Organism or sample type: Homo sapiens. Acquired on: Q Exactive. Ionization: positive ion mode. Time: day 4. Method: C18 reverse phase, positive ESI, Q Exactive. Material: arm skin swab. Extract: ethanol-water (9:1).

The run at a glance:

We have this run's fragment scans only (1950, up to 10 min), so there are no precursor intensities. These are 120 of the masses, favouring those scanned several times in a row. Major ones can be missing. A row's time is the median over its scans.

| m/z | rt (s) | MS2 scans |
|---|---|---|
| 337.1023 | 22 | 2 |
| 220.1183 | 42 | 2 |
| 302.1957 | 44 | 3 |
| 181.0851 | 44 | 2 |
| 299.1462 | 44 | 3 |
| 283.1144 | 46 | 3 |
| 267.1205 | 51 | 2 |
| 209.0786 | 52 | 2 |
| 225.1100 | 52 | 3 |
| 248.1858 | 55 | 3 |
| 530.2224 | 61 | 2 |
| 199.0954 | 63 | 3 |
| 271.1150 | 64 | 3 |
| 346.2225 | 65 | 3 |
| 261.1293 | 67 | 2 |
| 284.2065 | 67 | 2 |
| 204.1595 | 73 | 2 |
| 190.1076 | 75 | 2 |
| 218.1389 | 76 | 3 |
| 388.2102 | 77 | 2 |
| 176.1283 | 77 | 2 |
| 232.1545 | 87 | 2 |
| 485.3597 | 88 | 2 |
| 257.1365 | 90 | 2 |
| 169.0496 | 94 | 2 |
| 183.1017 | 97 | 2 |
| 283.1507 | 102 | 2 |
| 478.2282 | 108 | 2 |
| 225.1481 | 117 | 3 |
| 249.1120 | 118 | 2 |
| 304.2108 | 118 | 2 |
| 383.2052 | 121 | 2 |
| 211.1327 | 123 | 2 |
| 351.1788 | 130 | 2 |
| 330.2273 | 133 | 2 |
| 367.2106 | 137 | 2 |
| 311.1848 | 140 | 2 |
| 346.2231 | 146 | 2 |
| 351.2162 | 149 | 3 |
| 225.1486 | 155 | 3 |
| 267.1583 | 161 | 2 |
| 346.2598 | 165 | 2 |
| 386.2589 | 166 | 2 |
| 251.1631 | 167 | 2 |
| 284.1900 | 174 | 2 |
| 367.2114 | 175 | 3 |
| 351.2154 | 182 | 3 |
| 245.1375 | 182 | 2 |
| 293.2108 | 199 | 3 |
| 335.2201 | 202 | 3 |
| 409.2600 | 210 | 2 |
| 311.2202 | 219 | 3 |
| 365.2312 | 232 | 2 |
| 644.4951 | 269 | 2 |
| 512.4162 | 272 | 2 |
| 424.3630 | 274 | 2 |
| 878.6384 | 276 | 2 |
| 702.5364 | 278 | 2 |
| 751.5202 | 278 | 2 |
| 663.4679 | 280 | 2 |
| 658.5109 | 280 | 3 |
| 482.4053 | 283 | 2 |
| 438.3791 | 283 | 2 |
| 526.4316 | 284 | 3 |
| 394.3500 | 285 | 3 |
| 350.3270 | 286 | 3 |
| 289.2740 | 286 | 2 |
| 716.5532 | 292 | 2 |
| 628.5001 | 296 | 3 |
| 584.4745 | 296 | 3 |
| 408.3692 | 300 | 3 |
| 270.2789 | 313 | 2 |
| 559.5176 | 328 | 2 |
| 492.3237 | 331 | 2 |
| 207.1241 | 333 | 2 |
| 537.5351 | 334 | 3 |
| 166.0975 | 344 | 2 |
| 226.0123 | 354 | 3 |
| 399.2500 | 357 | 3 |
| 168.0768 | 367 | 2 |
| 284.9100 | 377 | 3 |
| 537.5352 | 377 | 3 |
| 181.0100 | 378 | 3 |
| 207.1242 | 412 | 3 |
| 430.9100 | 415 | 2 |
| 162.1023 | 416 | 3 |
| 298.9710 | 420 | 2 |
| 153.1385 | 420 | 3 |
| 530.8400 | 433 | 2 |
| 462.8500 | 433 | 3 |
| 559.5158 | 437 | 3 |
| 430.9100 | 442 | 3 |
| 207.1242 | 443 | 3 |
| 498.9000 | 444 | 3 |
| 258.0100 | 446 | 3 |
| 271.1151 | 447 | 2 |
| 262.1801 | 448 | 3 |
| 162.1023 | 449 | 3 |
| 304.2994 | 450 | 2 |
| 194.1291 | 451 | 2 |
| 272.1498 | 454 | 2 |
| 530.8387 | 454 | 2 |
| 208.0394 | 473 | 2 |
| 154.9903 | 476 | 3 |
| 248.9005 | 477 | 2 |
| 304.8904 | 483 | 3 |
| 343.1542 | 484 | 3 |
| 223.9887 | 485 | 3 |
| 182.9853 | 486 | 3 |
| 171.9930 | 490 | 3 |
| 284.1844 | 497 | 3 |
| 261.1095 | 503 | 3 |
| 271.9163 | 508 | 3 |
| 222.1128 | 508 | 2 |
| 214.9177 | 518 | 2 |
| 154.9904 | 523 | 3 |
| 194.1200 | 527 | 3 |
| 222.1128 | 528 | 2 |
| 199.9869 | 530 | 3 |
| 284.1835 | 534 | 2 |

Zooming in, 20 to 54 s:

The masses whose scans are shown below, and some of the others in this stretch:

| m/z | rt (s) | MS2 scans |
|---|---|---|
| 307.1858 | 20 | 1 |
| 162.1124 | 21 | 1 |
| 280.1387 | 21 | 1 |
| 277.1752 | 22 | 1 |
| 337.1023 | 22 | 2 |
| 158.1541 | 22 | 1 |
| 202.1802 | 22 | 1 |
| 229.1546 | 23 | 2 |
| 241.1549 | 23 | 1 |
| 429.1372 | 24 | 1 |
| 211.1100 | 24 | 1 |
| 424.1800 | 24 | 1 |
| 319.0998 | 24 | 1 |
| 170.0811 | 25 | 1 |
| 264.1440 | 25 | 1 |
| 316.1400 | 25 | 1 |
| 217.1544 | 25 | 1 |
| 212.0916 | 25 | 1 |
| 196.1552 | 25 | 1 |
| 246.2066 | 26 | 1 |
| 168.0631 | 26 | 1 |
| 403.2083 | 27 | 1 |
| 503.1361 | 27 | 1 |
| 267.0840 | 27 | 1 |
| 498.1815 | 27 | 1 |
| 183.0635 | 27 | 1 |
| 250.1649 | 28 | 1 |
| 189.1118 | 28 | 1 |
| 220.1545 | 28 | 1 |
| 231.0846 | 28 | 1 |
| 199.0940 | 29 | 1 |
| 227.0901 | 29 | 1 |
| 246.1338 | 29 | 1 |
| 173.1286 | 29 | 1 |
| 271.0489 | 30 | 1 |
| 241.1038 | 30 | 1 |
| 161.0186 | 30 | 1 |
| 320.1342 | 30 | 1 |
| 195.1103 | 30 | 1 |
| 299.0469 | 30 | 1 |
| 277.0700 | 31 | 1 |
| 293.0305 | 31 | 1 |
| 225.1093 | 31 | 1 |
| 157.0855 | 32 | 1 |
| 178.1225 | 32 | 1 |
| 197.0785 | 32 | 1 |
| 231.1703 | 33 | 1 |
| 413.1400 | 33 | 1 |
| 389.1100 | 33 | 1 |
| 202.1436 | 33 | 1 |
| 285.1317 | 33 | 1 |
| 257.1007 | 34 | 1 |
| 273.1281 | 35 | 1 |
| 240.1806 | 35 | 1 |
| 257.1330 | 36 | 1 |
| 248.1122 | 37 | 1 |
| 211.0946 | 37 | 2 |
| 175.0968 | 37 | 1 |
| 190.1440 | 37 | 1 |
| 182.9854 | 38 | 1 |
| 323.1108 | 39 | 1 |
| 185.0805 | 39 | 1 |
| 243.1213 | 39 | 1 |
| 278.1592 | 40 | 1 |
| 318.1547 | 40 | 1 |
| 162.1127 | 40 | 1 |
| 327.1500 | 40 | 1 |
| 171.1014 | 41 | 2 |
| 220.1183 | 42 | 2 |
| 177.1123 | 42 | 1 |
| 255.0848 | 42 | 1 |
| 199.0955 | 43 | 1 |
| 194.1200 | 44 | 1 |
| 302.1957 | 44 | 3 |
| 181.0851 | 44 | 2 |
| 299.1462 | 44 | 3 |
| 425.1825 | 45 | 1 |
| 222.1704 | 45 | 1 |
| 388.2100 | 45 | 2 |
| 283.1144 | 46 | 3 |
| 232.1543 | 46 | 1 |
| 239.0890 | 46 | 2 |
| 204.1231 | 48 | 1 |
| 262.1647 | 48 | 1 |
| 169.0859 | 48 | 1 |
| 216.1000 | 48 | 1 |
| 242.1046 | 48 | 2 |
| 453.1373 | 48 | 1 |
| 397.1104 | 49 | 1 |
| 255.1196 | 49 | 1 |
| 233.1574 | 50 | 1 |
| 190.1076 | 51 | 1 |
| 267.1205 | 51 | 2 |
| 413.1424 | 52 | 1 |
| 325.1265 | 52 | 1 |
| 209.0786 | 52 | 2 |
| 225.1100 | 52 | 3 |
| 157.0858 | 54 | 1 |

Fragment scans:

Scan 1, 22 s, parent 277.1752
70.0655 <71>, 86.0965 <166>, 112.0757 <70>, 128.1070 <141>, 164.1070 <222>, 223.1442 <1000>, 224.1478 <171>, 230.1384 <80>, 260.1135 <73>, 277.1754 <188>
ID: Likely formula C12H24N2O5 ([M+H]+, ion C12H25N2O5+).
Structure candidates for C12H24N2O5 [M+H]+, most likely first:
- CC(=O)NCCCCCNCC(=O)C(O)C(O)CO (in silico) 12%
- not listed 88%
Annotated peaks:
- 277.1754 C12H25N2O5+ (precursor)
- 230.1384 C11H20NO4+ (CH5NO lost)
- 223.1442 C12H19N2O2+ (3 H2O lost)
- 164.1070 C10H14NO+
- 128.1070 C7H14NO+
- 112.0757 C6H10NO+
- 86.0965 C5H12N+
- 70.0655 C4H8N+

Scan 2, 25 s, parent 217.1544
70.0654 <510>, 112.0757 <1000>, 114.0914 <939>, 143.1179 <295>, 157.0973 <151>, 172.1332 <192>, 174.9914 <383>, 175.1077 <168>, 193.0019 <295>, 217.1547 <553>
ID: Likely formula C10H20N2O3 ([M+H]+, ion C10H21N2O3+).
Annotated peaks:
- 217.1547 C10H21N2O3+ (precursor)
- 175.1077 C7H15N2O3+ (C3H6 lost)
- 172.1332 C9H18NO2+ (CH3NO lost)
- 157.0973 C7H13N2O2+ (C3H8O lost)
- 143.1179 C7H15N2O+ (C3H6O2 lost)
- 114.0914 C6H12NO+
- 112.0757 C6H10NO+
- 70.0654 C4H8N+

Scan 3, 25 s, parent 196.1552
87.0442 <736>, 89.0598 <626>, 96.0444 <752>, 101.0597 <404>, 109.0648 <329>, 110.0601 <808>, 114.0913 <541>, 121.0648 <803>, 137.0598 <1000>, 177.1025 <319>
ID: Formula: undetermined. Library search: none.

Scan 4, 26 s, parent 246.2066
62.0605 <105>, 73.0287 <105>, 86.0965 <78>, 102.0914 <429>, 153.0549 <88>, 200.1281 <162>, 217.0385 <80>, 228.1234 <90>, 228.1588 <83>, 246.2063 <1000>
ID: Best ion formula, uncertain: C13H28NO3+.
Annotated peaks:
- 246.2063 C13H28NO3+ (precursor)
- 102.0914 C5H12NO+
- 86.0965 C5H12N+
- 73.0287 C3H5O2+
- 62.0605 C2H8NO+

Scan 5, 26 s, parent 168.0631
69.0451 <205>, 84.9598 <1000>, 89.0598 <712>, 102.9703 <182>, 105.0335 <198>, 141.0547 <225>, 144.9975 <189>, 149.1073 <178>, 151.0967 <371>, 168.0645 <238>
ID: Low-mass fragments fit 89.0598 C4H9O2+. Formula: undetermined. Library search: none.

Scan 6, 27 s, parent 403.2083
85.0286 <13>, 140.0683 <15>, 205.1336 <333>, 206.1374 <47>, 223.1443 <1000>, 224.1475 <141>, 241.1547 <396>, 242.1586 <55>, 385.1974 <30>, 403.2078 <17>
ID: Best ion formula, uncertain: C18H31N2O8+. Another ion of the same compound would help confirm this.
Annotated peaks:
- 403.2078 C18H31N2O8+ (precursor)
- 241.1547 C12H21N2O3+
- 223.1443 C12H19N2O2+
- 205.1336 C12H17N2O+

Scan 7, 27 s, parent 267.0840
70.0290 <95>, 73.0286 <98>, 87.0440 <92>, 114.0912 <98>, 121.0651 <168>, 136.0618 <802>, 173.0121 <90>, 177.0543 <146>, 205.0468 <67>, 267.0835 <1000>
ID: Best ion formula, uncertain: C11H16NaO6+. This scan alone may not settle the call.

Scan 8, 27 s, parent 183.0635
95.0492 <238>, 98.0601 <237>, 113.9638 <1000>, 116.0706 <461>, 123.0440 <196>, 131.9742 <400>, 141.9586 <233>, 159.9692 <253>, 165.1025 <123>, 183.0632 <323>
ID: Best ion formula, uncertain: C7H12NaO4+. Another ion of the same compound would help confirm this. Much of the strong signal is not assigned to this ion.

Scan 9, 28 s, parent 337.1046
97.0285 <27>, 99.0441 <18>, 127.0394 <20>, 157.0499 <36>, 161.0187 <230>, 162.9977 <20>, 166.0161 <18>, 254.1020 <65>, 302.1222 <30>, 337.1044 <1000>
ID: Best ion formula, uncertain: C18H18NaO5+. This scan alone may not settle the call.

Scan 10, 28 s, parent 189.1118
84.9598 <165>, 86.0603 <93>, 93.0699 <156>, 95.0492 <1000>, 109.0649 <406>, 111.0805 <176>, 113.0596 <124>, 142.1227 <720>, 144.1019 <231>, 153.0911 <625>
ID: Likely formula C9H16O4 ([M+H]+, ion C9H17O4+).
Annotated peaks:
- 153.0911 C9H13O2+ (2 H2O lost)
- 113.0596 C6H9O2+ (C3H8O2 lost)
- 111.0805 C7H11O+ (C2H6O3 lost)
- 109.0649 C7H9O+
- 95.0492 C6H7O+
- 93.0699 C7H9+

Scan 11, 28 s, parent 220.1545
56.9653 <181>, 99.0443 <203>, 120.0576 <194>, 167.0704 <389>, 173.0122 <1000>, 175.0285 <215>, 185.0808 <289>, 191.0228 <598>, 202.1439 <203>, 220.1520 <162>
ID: The ion is C10H22NO4+. This scan alone may not settle the call. Much of the strong signal is not assigned to this ion.

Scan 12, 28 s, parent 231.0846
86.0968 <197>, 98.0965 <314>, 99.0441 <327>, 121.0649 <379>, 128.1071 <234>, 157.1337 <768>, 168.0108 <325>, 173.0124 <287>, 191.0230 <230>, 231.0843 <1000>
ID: Formula: undetermined. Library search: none.

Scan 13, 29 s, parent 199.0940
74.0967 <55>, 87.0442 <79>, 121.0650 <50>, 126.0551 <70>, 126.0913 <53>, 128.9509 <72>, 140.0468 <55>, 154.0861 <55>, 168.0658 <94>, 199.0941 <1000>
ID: Low-mass fragments fit 87.0442 C4H7O2+. Formula: undetermined. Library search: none.

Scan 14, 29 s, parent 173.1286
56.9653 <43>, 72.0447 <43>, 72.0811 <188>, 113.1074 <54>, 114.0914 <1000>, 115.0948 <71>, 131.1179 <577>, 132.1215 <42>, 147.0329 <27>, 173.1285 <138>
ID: Putatively N-(4-acetamidobutyl)acetamide (C8H16N2O2, [M+H]+): CC(=O)NCCCCNC(C)=O. Belongs to Carboxylic acids and derivatives.
Annotated peaks:
- 173.1285 C8H17N2O2+ (precursor)
- 131.1179 C6H15N2O+ (C2H2O lost)
- 114.0914 C6H12NO+ (C2H5NO lost)
- 113.1074 C6H13N2+ (C2H4O2 lost)
- 72.0811 C4H10N+
- 72.0447 C3H6NO+

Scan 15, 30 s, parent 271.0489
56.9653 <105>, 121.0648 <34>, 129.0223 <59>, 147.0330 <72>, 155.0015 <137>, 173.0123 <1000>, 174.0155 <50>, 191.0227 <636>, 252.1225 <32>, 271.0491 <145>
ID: Likely metal adduct ion.

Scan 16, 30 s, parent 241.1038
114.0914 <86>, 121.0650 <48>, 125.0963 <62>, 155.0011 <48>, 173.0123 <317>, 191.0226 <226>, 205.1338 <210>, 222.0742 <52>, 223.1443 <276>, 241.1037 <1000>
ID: Formula: undetermined. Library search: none.

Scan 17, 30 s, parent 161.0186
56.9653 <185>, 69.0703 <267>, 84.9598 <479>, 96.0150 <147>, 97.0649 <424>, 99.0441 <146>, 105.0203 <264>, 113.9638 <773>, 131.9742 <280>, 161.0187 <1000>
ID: Formula: undetermined. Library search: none.

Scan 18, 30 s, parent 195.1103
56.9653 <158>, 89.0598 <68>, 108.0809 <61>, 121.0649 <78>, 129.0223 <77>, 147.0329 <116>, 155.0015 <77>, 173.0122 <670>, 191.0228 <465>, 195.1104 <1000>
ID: Comes out with scan 14, and the two masses fit one molecule, C8H16N2O2, as [M+H]+ there and [M+Na]+ here. Going by this scan only: Low-mass fragments fit 89.0598 C4H9O2+. Formula: undetermined. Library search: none.

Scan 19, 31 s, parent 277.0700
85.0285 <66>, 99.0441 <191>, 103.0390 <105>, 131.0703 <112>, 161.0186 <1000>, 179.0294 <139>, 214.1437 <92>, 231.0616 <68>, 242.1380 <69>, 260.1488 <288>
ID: Best ion formula, uncertain: C14H13O6+. Much of the strong signal is not assigned to this ion.

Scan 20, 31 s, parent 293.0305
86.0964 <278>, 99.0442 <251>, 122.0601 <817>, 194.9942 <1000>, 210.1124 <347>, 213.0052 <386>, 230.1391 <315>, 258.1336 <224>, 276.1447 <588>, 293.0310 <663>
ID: Low-mass fragments fit 99.0442 C5H7O2+, 86.0964 C5H12N+. Formula: undetermined. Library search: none.

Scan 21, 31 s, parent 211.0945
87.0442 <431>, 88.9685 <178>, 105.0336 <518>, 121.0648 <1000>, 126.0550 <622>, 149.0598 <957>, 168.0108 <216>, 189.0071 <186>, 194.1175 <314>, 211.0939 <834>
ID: Best ion formula, uncertain: C9H16NaO4+. Another ion of the same compound would help confirm this.

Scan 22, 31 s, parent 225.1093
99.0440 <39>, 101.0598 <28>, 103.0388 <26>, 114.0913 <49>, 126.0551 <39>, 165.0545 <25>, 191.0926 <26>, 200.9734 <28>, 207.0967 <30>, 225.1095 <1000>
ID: Low-mass fragments fit 103.0388 C4H7O3+. Candidate ion formulas, none certain: C7H17N2O6+, score 0.29. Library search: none.

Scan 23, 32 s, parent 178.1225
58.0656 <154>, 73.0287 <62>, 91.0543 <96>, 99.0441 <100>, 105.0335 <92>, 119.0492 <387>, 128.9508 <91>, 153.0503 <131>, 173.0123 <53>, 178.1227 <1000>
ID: [M]+ of C11H16NO, probably trimethyl(phenacyl)azanium, C[N+](C)(C)CC(=O)c1ccccc1.
Structure candidates for C11H16NO [M]+, most likely first:
- trimethyl(phenacyl)azanium, C[N+](C)(C)CC(=O)c1ccccc1 72%
- not listed 28%
Annotated peaks:
- 178.1227 C11H16NO+ (precursor)
- 119.0492 C8H7O+ (C3H9N lost)
- 105.0335 C7H5O+ benzoyl
- 91.0543 C7H7+ (C4H9NO lost)
- 58.0656 C3H8N+ dimethyliminium

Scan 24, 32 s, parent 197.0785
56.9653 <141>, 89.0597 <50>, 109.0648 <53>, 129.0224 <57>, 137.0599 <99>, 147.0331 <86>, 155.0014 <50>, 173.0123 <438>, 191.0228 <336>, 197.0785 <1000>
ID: Best ion formula, uncertain: C8H14NaO4+. This scan alone may not settle the call.

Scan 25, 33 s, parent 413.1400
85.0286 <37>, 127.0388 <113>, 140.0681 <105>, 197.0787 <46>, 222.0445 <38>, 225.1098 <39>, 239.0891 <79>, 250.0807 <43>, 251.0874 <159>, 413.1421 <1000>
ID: Precursor loses C6H10O5 to 251.0874. Low-mass fragments fit 85.0286 C4H5O2+. Formula: undetermined. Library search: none.

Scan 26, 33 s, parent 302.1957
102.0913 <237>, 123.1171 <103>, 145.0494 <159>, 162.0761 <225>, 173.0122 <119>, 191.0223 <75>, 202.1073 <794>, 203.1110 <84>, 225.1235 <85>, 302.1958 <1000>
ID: Best ion formula, uncertain: C15H28NO5+.
Structure candidates for C15H27NO5 [M+H]+, most likely first:
- CC1(C)CC(O)CC(C)(C)N1CCOC(=O)CCC(=O)O 22%
- CC1(C)CC(O)CC(C)(C)N1CCOC(=O)CCOC=O 8%
- not listed 70%
Annotated peaks:
- 302.1958 C15H28NO5+ (precursor)
- 202.1073 C9H16NO4+
- 162.0761 C6H12NO4+
- 145.0494 C6H9O4+
- 123.1171 C9H15+
- 102.0913 C5H12NO+

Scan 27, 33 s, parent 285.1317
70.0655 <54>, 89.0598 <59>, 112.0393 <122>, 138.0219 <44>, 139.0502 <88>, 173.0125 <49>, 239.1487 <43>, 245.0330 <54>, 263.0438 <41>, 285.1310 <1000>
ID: Low-mass fragments fit 139.0502 C6H7N2O2+, 112.0393 C5H6NO2+, 89.0598 C4H9O2+, 70.0655 C4H8N+. Formula: undetermined. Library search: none.

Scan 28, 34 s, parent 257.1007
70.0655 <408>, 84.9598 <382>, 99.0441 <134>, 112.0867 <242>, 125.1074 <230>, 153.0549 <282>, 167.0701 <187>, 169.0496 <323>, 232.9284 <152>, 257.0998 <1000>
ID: Low-mass fragments fit 153.0549 C8H9O3+, 125.1074 C7H13N2+, 112.0867 C5H10N3+, 70.0655 C4H8N+. Formula: undetermined. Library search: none.

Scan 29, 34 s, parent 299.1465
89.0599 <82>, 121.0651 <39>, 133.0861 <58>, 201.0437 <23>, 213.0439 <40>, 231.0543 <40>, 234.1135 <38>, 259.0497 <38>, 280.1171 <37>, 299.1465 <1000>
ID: Low-mass fragments fit 133.0861 C6H13O3+, 121.0651 C8H9O+, 89.0599 C4H9O2+. Formula: undetermined. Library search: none.

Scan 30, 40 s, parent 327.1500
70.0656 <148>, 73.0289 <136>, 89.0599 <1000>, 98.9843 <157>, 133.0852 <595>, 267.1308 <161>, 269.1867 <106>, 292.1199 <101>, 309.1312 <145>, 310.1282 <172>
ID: Low-mass fragments fit 89.0599 C4H9O2+, 73.0289 C3H5O2+, 70.0656 C4H8N+. Formula: undetermined. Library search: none.

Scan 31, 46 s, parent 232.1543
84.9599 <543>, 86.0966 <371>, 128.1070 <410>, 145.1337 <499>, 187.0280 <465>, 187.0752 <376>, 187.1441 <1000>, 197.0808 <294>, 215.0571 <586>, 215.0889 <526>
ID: Best ion formula, uncertain: C11H22NO4+. Much of the strong signal is not assigned to this ion.

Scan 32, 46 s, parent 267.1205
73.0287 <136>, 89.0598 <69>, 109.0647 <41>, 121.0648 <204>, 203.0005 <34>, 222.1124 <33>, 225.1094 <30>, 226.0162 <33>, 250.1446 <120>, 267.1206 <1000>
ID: Likely formula C12H20O5 ([M+Na]+, ion C12H20NaO5+). This scan alone may not settle the call.
Annotated peaks:
- 267.1206 C12H20NaO5+ (precursor)
- 225.1094 C10H18NaO4+ (C2H2O lost)
- 121.0648 C8H9O+
- 109.0647 C7H9O+
- 89.0598 C4H9O2+
- 73.0287 C3H5O2+

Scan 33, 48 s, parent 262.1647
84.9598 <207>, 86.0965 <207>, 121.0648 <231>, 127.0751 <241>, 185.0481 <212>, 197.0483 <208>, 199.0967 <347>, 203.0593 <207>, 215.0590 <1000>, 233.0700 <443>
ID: Appears at about the same time as scan 32, and together they fit one molecule, C12H20O5, as [M+Na]+ there and [M+NH4]+ here. The ion is then C12H24NO5+.

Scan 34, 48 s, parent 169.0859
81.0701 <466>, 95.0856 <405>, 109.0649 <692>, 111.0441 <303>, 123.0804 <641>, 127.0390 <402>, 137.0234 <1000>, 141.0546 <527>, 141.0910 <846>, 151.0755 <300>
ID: Likely formula C9H12O3 ([M+H]+, ion C9H13O3+).
Structure candidates for C9H12O3 [M+H]+, most likely first:
- Epoxyoxophorone, CC1(C)CC(=O)C2OC2(C)C1=O 5%
- 8-oxaspiro[4.5]decane-7,9-dione, O=C1CC2(CCCC2)CC(=O)O1 5%
- not listed 90%
Annotated peaks:
- 151.0755 C9H11O2+ (H2O lost)
- 141.0910 C8H13O2+ (CO lost)
- 141.0546 C7H9O3+ (C2H4 lost)
- 127.0390 C6H7O3+ (C3H6 lost)
- 123.0804 C8H11O+ (CH2O2 lost)
- 111.0441 C6H7O2+ (C3H6O lost)
- 109.0649 C7H9O+ (C2H4O2 lost)
- 95.0856 C7H11+ (C2H2O3 lost)
- 81.0701 C6H9+ (C3H4O3 lost)

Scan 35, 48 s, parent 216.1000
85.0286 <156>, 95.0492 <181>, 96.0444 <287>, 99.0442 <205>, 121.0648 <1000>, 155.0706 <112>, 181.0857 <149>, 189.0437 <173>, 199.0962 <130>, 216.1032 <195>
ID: Likely formula C11H15NO2 ([M+Na]+, ion C11H15NNaO2+). Another ion of the same compound would help confirm this.
Annotated peaks:
- 199.0962 C11H14NNaO+•
- 155.0706 C9H10NNa+•
- 121.0648 C8H9O+ (C3H6NNaO lost)
- 99.0442 C5H7O2+
- 96.0444 C5H6NO+
- 95.0492 C6H7O+
- 85.0286 C4H5O2+

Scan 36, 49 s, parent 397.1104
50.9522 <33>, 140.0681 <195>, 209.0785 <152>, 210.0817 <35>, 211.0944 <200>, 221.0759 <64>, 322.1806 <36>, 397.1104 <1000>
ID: Best ion formula, uncertain: C16H22NaO10+. This scan alone may not settle the call.

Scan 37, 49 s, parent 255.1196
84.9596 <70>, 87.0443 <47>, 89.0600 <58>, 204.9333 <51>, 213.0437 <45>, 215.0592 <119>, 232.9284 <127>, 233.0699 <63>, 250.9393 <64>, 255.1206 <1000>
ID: Low-mass fragments fit 89.0600 C4H9O2+, 87.0443 C4H7O2+. Formula: undetermined. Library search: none.

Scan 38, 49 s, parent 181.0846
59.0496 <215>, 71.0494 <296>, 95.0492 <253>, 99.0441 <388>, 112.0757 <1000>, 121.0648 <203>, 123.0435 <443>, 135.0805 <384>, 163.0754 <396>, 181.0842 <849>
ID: Best ion formula, uncertain: C8H14NaO3+. This spectrum alone may not be enough to confirm it.

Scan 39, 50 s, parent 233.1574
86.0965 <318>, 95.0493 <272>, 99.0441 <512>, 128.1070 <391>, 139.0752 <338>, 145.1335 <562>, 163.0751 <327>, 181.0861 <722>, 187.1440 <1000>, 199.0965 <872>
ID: Formula: undetermined. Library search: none.

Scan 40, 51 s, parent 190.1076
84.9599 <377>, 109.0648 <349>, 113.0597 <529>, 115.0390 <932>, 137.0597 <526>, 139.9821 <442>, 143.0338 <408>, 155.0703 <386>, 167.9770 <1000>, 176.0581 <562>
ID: Likely formula C8H12O4 ([M+NH4]+, ion C8H16NO4+).
Annotated peaks:
- 155.0703 C8H11O3+ (H2O + NH3 lost)
- 137.0597 C8H9O2+ (2 H2O + NH3 lost)
- 115.0390 C5H7O3+ (C3H9NO lost)
- 113.0597 C6H9O2+ (C2H7NO2 lost)
- 109.0648 C7H9O+

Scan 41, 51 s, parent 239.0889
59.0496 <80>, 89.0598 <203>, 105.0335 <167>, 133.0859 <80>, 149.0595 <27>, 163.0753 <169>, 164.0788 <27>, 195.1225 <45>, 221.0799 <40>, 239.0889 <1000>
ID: Best ion formula, uncertain: C10H16NaO5+. This scan alone may not settle the call.
Annotated peaks:
- 239.0889 C10H16NaO5+ (precursor)
- 221.0799 C10H14NaO4+ (H2O lost)
- 163.0753 C10H11O2+
- 149.0595 C9H9O2+
- 133.0859 C6H13O3+
- 105.0335 C7H5O+
- 89.0598 C4H9O2+
- 59.0496 C3H7O+

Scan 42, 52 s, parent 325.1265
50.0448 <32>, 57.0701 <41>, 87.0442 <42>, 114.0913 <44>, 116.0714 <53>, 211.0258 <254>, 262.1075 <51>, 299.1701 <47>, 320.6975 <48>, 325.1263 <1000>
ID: Best ion formula, uncertain: C14H22NaO7+. This scan alone may not settle the call.

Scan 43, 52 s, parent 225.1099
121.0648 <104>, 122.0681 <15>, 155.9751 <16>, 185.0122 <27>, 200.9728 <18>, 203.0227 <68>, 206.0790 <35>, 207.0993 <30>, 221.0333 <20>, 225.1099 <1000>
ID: Likely formula C10H18O4 ([M+Na]+, ion C10H18NaO4+).

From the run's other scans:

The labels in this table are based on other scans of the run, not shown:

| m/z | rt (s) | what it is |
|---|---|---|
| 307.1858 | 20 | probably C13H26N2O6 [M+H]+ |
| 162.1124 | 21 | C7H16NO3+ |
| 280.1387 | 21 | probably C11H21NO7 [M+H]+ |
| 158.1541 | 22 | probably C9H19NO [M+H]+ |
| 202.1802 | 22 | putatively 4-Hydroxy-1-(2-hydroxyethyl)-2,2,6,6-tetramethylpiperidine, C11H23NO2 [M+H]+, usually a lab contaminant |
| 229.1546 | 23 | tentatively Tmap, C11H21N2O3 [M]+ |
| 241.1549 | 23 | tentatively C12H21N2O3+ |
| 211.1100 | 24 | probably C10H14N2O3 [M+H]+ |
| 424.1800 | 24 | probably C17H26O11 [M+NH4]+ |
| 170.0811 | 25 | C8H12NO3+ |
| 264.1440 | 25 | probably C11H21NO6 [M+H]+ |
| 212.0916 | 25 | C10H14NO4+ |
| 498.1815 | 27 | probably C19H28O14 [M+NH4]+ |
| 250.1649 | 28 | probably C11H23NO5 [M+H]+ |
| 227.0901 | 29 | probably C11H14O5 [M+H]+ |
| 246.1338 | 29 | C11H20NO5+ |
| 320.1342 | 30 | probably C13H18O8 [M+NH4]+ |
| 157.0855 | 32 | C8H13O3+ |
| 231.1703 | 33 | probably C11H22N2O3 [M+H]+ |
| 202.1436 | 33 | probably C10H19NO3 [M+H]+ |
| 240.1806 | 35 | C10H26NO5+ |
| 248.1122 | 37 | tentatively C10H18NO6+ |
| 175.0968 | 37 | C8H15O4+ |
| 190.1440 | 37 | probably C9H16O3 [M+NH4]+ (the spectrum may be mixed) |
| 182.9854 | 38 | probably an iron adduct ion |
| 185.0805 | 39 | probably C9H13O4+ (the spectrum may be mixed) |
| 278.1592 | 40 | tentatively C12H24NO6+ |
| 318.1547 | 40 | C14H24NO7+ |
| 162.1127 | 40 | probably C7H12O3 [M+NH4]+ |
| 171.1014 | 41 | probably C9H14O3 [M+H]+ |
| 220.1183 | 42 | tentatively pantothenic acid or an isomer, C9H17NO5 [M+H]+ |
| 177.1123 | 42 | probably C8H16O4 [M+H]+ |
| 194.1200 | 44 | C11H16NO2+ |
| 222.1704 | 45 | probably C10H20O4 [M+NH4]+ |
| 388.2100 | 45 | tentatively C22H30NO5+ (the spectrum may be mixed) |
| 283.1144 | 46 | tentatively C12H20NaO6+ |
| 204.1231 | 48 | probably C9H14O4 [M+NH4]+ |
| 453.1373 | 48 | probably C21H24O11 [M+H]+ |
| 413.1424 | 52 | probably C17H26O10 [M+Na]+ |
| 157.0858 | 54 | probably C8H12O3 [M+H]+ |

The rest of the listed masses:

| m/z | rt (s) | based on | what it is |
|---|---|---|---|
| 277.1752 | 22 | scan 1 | probably C12H24N2O5 [M+H]+ |
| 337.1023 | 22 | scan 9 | tentatively C18H18NaO5+ |
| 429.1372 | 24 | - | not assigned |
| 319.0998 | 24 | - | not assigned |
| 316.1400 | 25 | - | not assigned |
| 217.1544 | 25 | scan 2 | probably C10H20N2O3 [M+H]+ |
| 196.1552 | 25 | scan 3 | not assigned |
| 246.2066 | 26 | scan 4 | tentatively C13H28NO3+ |
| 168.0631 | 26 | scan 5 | not assigned |
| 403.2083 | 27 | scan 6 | tentatively C18H31N2O8+ |
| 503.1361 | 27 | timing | probably [M+Na]+ of the molecule that gives 498.1815 (C19H28O14) |
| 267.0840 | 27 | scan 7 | tentatively C11H16NaO6+ |
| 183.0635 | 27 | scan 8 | tentatively C7H12NaO4+ (the spectrum may be mixed) |
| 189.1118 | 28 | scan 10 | probably C9H16O4 [M+H]+ |
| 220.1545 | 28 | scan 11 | probably C10H22NO4+ (the spectrum may be mixed) |
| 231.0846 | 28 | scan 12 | not assigned |
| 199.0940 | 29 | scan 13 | not assigned |
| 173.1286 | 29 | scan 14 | putatively N-(4-acetamidobutyl)acetamide, C8H16N2O2 [M+H]+ |
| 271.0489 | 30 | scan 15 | probably a metal adduct ion |
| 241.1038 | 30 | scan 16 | not assigned |
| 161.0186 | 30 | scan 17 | not assigned |
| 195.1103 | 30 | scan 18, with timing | probably [M+Na]+ of the molecule that gives 173.1286 (putatively N-(4-acetamidobutyl)acetamide) |
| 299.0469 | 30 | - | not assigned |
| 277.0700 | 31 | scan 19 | tentatively C14H13O6+ (the spectrum may be mixed) |
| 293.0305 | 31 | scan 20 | not assigned |
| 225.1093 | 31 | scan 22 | not assigned |
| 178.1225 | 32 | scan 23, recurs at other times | likely trimethyl(phenacyl)azanium, C11H16NO [M]+ (perhaps background, or a peak's tail) |
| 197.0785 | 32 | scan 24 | tentatively C8H14NaO4+ |
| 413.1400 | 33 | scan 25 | not assigned |
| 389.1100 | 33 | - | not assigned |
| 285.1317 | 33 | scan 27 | not assigned |
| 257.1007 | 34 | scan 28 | not assigned |
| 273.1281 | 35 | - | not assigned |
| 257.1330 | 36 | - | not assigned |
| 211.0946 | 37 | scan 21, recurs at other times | tentatively C9H16NaO4+ (perhaps background, or a peak's tail) |
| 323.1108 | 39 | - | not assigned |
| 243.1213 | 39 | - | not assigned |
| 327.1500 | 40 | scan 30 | not assigned |
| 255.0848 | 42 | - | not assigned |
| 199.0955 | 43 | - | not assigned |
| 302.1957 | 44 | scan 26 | tentatively C15H28NO5+ |
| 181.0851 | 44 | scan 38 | tentatively C8H14NaO3+ |
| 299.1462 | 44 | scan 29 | not assigned |
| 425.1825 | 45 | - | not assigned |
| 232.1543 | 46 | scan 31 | tentatively C11H22NO4+ (the spectrum may be mixed) |
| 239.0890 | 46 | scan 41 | tentatively C10H16NaO5+ |
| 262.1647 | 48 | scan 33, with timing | probably [M+NH4]+ of the molecule that gives 267.1205 (C12H20O5) |
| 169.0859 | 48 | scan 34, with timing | probably [M+H-H2O]+ of the molecule that gives 204.1231 (C9H14O4) |
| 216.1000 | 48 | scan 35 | probably C11H15NO2 [M+Na]+ |
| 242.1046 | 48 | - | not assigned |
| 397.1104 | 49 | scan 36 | tentatively C16H22NaO10+ |
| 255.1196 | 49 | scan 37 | not assigned |
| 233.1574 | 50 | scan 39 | not assigned |
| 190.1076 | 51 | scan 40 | probably C8H12O4 [M+NH4]+ |
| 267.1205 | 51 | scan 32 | probably C12H20O5 [M+Na]+ |
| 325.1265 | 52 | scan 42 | tentatively C14H22NaO7+ |
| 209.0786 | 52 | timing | probably [M+Na]+ of the molecule that gives 204.1231 (C9H14O4) |
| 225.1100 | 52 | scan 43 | probably C10H18O4 [M+Na]+ |

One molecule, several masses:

- At 27 s, 2 masses probably come from one molecule, C19H28O14: 498.1815 [M+NH4]+ and 503.1361 [M+Na]+.
- At 29 s, 2 masses probably come from one molecule, putatively N-(4-acetamidobutyl)acetamide (C8H16N2O2): 173.1286 [M+H]+ and 195.1103 [M+Na]+.
- At 48 s, 3 masses probably come from one molecule, C9H14O4: 204.1231 [M+NH4]+, 209.0786 [M+Na]+ and 169.0859 [M+H-H2O]+.
- At 51 s, 2 masses probably come from one molecule, C12H20O5: 267.1205 [M+Na]+ and 262.1647 [M+NH4]+.